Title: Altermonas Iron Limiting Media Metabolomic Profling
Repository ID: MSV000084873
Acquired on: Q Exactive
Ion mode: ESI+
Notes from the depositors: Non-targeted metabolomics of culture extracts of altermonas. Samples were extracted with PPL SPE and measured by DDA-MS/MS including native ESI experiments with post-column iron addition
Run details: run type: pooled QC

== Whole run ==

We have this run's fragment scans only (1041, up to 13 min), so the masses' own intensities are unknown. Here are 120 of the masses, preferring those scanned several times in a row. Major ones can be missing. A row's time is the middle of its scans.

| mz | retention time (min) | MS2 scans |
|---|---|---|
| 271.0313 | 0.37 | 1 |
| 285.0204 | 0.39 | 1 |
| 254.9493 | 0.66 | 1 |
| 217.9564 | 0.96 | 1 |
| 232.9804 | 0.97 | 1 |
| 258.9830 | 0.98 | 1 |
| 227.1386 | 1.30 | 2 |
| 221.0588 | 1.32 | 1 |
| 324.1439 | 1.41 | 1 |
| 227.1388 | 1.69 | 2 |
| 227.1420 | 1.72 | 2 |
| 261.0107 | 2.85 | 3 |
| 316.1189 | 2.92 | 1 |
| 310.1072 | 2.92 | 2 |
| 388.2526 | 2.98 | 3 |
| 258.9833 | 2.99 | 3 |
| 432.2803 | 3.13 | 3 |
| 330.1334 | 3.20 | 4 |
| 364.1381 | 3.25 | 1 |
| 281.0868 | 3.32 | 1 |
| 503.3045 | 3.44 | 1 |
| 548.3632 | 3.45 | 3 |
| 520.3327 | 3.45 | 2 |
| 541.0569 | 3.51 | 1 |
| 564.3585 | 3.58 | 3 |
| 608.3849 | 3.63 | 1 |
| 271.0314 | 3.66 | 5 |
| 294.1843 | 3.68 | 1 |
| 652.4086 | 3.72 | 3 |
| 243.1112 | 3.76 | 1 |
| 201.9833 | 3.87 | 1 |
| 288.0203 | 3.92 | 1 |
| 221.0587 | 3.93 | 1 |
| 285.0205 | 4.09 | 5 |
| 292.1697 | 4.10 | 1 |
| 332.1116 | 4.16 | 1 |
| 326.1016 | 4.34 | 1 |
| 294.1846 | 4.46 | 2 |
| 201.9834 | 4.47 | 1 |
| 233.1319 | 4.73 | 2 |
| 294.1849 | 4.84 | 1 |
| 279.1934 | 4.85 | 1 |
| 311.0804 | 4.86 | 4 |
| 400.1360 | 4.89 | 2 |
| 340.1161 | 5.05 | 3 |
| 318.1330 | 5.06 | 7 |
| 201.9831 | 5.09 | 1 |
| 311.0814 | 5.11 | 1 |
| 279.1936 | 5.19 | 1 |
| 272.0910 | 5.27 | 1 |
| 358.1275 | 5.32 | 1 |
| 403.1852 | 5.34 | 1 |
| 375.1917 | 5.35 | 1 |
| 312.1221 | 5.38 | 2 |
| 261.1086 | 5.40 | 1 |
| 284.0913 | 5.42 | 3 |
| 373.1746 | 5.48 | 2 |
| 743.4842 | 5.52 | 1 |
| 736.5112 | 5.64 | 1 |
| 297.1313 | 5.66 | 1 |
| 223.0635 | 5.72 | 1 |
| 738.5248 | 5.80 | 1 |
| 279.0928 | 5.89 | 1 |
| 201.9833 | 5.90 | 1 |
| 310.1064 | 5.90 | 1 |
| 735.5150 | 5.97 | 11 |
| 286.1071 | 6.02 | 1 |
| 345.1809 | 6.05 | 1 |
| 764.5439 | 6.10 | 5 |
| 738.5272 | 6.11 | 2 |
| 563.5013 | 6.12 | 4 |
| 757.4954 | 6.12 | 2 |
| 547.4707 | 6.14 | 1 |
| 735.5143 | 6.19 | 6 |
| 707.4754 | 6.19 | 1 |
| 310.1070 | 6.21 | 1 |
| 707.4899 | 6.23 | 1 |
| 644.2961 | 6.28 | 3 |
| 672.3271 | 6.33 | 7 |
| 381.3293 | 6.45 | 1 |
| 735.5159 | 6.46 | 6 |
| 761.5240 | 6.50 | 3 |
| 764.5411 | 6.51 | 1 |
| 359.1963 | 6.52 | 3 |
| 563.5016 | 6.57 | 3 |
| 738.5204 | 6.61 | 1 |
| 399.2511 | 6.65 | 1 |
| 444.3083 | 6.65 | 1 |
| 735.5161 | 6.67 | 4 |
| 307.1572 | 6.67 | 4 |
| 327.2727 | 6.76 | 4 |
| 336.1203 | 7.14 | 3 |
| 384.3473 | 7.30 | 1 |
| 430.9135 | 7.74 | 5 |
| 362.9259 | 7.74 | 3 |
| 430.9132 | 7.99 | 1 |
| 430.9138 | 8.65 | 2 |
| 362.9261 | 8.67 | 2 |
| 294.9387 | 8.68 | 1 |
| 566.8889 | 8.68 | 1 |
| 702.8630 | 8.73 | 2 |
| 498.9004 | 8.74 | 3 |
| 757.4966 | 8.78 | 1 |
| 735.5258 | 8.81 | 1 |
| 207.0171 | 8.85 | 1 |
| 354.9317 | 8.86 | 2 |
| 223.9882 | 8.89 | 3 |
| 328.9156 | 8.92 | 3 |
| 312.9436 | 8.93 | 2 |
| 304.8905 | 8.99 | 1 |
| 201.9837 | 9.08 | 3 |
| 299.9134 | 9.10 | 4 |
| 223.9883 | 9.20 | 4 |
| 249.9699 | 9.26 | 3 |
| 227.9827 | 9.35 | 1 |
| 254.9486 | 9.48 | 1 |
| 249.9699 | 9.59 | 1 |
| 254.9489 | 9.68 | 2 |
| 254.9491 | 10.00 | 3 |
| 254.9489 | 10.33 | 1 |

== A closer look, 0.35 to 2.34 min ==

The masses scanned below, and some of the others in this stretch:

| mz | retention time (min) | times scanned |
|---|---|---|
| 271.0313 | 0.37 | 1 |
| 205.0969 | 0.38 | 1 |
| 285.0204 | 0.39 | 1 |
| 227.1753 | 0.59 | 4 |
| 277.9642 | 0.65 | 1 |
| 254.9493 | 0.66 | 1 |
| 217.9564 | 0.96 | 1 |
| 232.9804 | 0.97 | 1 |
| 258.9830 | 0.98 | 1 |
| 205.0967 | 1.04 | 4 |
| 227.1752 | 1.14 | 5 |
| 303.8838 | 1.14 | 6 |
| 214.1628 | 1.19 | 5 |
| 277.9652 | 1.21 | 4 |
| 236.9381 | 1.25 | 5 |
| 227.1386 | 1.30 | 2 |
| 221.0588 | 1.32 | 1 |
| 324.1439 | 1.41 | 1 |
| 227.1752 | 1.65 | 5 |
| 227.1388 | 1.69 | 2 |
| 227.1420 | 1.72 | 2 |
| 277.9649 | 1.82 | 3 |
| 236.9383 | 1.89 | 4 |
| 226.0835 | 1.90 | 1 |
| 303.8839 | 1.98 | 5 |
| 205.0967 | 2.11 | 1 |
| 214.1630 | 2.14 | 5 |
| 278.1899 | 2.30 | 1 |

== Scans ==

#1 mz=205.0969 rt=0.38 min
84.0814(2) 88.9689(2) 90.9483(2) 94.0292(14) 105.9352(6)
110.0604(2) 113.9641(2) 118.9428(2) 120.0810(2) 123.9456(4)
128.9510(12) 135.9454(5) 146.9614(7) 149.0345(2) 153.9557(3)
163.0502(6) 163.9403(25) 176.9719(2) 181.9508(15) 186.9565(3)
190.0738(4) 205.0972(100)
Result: Tentative composition C11H13N2O2+.

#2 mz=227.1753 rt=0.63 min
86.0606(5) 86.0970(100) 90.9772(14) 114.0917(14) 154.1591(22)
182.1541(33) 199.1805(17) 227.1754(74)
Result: Ion C12H23N2O2+, likely [M+H]+ of C12H22N2O2; structure open.
Candidates for C12H22N2O2 [M+H]+, with the chance of each:
  Cyclo(L-leucyl-leucyl), CC(C)CC1NC(=O)C(CC(C)C)NC1=O, p=0.42
  Cyclo-(Leu-Ile), CCC(C)C1N=C(O)C(CC(C)C)N=C1O, p=0.10
  cyclo(L-isoleucyl-isoleucyl), CCC(C)C1NC(=O)C(C(C)CC)NC1=O, p=0.06
  not listed, p=0.42
Peak assignments:
  86.0606 = C4H8NO+ (C8H15NO lost)
  86.0970 = C5H12N+ (C7H11NO2 lost)
  114.0917 = C6H12NO+ (C6H11NO lost)
  154.1591 = C10H20N+ (C2H3NO2 lost)
  182.1541 = C11H20NO+ (CH3NO lost)
  199.1805 = C11H23N2O+ (CO lost)
  227.1754 = C12H23N2O2+ (precursor)

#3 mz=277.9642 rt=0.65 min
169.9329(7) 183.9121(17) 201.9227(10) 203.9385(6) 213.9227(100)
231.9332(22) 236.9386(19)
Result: Likely inorganic or metal-containing ion.

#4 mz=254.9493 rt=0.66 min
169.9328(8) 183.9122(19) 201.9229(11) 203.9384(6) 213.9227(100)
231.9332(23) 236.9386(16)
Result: Likely inorganic or metal-containing ion.

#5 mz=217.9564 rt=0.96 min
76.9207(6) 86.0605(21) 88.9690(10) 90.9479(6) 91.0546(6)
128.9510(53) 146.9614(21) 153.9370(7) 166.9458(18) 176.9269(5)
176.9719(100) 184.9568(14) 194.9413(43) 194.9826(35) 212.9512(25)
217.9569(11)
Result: Likely inorganic or metal-containing ion.

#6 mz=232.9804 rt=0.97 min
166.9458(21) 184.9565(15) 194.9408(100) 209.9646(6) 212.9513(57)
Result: Likely inorganic or metal-containing ion.

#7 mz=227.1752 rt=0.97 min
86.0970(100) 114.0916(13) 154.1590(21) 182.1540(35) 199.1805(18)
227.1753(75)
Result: [M+H]+ of C12H22N2O2; a weak lead is Cyclo(L-leucyl-leucyl), CC(C)CC1NC(=O)C(CC(C)C)NC1=O or something close to it.
Candidates for C12H22N2O2 [M+H]+, with the chance of each:
  Cyclo(L-leucyl-leucyl), CC(C)CC1NC(=O)C(CC(C)C)NC1=O, p=0.49
  Cyclo-(Leu-Ile), CCC(C)C1N=C(O)C(CC(C)C)N=C1O, p=0.04
  not listed, p=0.47
Peak assignments:
  86.0970 = C5H12N+ (C7H11NO2 lost)
  114.0916 = C6H12NO+ (C6H11NO lost)
  154.1590 = C10H20N+ (C2H3NO2 lost)
  182.1540 = C11H20NO+ (CH3NO lost)
  199.1805 = C11H23N2O+ (CO lost)
  227.1753 = C12H23N2O2+ (precursor)

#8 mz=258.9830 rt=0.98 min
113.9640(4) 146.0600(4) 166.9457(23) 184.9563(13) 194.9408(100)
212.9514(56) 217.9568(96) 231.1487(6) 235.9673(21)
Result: Likely inorganic or metal-containing ion.

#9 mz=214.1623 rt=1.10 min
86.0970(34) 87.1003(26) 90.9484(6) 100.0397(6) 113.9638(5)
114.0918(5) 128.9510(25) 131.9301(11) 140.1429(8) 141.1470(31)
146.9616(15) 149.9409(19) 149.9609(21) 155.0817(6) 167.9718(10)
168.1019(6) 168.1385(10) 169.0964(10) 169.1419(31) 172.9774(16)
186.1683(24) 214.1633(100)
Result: Mass differences fit CO to 186.1683, CH3NO to 169.1419. Fragments with one fitting formula: 86.0970 C5H12N+.

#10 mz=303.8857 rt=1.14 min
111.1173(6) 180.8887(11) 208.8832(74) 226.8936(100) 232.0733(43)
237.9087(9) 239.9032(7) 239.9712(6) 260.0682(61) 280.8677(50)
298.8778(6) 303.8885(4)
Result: Likely inorganic or metal-containing ion.

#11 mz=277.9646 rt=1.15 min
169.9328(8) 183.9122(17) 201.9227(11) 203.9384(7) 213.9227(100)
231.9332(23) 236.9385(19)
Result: Likely inorganic or metal-containing ion.

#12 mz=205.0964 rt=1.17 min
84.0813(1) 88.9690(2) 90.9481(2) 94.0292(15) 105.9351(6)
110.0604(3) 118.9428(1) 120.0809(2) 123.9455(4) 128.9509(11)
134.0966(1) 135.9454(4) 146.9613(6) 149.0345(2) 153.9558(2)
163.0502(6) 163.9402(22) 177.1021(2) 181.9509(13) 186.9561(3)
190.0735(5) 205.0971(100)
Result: Tentative composition C11H13N2O2+.

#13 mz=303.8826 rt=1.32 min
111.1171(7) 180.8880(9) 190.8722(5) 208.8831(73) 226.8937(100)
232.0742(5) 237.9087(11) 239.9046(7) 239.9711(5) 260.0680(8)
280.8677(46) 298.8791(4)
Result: Likely inorganic or metal-containing ion.

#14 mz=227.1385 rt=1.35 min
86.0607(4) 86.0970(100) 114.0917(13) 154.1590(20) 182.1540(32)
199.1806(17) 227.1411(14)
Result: Ion C11H19N2O3+, likely [M+H]+ of C11H18N2O3; structure open. Class: Carboxylic acids and derivatives.
Candidates for C11H18N2O3 [M+H]+, with the chance of each:
  cyclo(L-Leu-L-4-Hyp), CC(C)CC1NC(=O)C2CC(O)CN2C1=O, p=0.15
  CC(C)CC1NC(=O)C2C(O)CCN2C1=O, p=0.11
  CCC(C)C1NC(=O)C2CC(O)CN2C1=O, p=0.06
  CCC(C)C1NC(=O)C2C(O)CCN2C1=O, p=0.04
  CC(C)CC1N=C(O)C2CCC(O)N2C1=O, p=0.03
  not listed, p=0.61
Peak assignments:
  86.0607 = C4H8NO+ (C7H11NO2 lost)
  86.0970 = C5H12N+ (C6H7NO3 lost)
  114.0917 = C6H12NO+ (C5H7NO2 lost)
  227.1411 = C11H19N2O3+ (precursor)

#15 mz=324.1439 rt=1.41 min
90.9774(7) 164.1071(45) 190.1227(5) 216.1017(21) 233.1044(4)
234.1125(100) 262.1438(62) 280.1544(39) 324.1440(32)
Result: Tentative composition C16H22NO6+.
Peak assignments:
  164.1071 = C10H14NO+ (C6H8O5 lost)
  190.1227 = C12H16NO+ (C4H6O5 lost)
  216.1017 = C13H14NO2+ (C3H8O4 lost)
  234.1125 = C13H16NO3+ (C3H6O3 lost)
  262.1438 = C15H20NO3+ (CH2O3 lost)
  280.1544 = C15H22NO4+ (CO2 lost)
  324.1440 = C16H22NO6+ (precursor)

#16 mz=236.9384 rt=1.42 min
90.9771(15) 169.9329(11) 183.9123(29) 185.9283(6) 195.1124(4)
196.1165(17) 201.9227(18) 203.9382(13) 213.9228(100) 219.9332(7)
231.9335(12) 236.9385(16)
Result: Likely inorganic or metal-containing ion.

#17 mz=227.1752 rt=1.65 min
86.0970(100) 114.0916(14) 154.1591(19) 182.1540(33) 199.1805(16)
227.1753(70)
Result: [M+H]+ of C12H22N2O2; a weak lead is Cyclo(L-leucyl-leucyl), CC(C)CC1NC(=O)C(CC(C)C)NC1=O or something close to it.
Candidates for C12H22N2O2 [M+H]+, with the chance of each:
  Cyclo(L-leucyl-leucyl), CC(C)CC1NC(=O)C(CC(C)C)NC1=O, p=0.49
  Cyclo-(Leu-Ile), CCC(C)C1N=C(O)C(CC(C)C)N=C1O, p=0.04
  not listed, p=0.47
Peak assignments:
  86.0970 = C5H12N+ (C7H11NO2 lost)
  114.0916 = C6H12NO+ (C6H11NO lost)
  154.1591 = C10H20N+ (C2H3NO2 lost)
  182.1540 = C11H20NO+ (CH3NO lost)
  199.1805 = C11H23N2O+ (CO lost)
  227.1753 = C12H23N2O2+ (precursor)

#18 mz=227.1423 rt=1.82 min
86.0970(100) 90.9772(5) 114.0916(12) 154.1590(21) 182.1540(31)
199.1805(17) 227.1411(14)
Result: Fragments with one fitting formula: 154.1590 C10H20N+.

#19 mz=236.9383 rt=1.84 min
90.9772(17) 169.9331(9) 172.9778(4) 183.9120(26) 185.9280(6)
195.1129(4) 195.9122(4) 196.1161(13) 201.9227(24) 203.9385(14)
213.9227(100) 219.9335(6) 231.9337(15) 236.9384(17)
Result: Likely inorganic or metal-containing ion.

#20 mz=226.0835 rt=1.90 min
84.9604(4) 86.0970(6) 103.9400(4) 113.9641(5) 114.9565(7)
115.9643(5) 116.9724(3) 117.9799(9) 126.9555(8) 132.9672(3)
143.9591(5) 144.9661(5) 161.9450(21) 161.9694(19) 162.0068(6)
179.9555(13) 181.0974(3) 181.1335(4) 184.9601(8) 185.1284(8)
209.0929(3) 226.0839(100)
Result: Fragments with one fitting formula: 86.0970 C5H12N+.

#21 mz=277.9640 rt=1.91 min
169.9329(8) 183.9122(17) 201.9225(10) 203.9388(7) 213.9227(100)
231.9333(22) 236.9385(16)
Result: Likely inorganic or metal-containing ion.

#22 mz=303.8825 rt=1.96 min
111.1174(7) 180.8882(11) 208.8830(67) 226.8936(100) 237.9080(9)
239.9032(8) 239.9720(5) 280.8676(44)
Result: Likely inorganic or metal-containing ion.

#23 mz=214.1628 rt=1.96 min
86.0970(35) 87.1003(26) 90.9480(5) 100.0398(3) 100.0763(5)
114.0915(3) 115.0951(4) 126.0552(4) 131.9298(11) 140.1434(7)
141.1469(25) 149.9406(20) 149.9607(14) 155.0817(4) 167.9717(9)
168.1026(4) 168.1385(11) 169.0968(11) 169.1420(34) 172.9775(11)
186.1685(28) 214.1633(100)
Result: Mass differences fit CO to 186.1685, CH3NO to 169.1420. Fragments with one fitting formula: 140.1434 C9H18N+, 86.0970 C5H12N+.

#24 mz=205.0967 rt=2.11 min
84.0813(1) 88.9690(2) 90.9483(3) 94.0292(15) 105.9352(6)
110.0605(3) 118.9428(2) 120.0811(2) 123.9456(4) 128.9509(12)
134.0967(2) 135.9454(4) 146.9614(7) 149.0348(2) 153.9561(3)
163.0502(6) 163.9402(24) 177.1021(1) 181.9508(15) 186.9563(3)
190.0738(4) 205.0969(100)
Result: Tentative composition C11H13N2O2+.

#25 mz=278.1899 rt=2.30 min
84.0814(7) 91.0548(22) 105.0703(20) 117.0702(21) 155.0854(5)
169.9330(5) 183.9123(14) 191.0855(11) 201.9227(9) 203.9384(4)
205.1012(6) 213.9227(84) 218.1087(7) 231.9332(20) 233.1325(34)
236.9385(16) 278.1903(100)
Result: The ion is C20H24N+.

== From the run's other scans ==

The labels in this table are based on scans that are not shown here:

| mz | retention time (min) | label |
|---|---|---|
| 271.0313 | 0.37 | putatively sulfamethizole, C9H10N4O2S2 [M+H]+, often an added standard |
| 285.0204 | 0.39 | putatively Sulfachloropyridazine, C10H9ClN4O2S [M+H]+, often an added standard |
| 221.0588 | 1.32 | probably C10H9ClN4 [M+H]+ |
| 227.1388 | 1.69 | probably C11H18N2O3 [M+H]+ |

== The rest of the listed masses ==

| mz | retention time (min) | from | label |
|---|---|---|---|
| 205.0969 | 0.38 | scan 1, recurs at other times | tentatively C11H13N2O2+ (perhaps background, or a peak's tail) |
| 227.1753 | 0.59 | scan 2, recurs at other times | probably C12H22N2O2 [M+H]+ (perhaps background, or a peak's tail) |
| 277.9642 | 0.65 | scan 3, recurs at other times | probably an inorganic or metal-containing ion (perhaps background, or a peak's tail) |
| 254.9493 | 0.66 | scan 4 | probably an inorganic or metal-containing ion |
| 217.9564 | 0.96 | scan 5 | probably an inorganic or metal-containing ion |
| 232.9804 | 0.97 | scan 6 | probably an inorganic or metal-containing ion |
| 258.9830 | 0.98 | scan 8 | probably an inorganic or metal-containing ion |
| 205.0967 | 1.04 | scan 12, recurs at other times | tentatively C11H13N2O2+ (perhaps background, or a peak's tail) |
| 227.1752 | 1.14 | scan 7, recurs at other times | tentatively Cyclo(L-leucyl-leucyl) or an isomer, C12H22N2O2 [M+H]+ (perhaps background, or a peak's tail) |
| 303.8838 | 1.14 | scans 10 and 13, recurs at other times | probably an inorganic or metal-containing ion (perhaps background, or a peak's tail) |
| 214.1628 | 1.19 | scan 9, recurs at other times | no label (perhaps background, or a peak's tail) |
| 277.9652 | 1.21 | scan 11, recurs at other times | probably an inorganic or metal-containing ion (perhaps background, or a peak's tail) |
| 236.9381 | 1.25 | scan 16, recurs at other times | probably an inorganic or metal-containing ion (perhaps background, or a peak's tail) |
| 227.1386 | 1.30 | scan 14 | probably C11H18N2O3 [M+H]+ |
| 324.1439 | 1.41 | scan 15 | tentatively C16H22NO6+ |
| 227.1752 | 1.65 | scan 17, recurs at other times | tentatively Cyclo(L-leucyl-leucyl) or an isomer, C12H22N2O2 [M+H]+ (perhaps background, or a peak's tail) |
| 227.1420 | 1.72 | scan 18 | no label |
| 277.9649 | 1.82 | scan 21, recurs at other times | probably an inorganic or metal-containing ion (perhaps background, or a peak's tail) |
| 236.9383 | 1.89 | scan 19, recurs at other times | probably an inorganic or metal-containing ion (perhaps background, or a peak's tail) |
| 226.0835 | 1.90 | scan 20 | no label |
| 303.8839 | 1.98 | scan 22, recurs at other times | probably an inorganic or metal-containing ion (perhaps background, or a peak's tail) |
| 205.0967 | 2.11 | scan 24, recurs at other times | tentatively C11H13N2O2+ (perhaps background, or a peak's tail) |
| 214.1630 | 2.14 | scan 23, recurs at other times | no label (perhaps background, or a peak's tail) |
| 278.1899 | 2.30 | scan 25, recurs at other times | probably C20H24N+ (perhaps background, or a peak's tail) |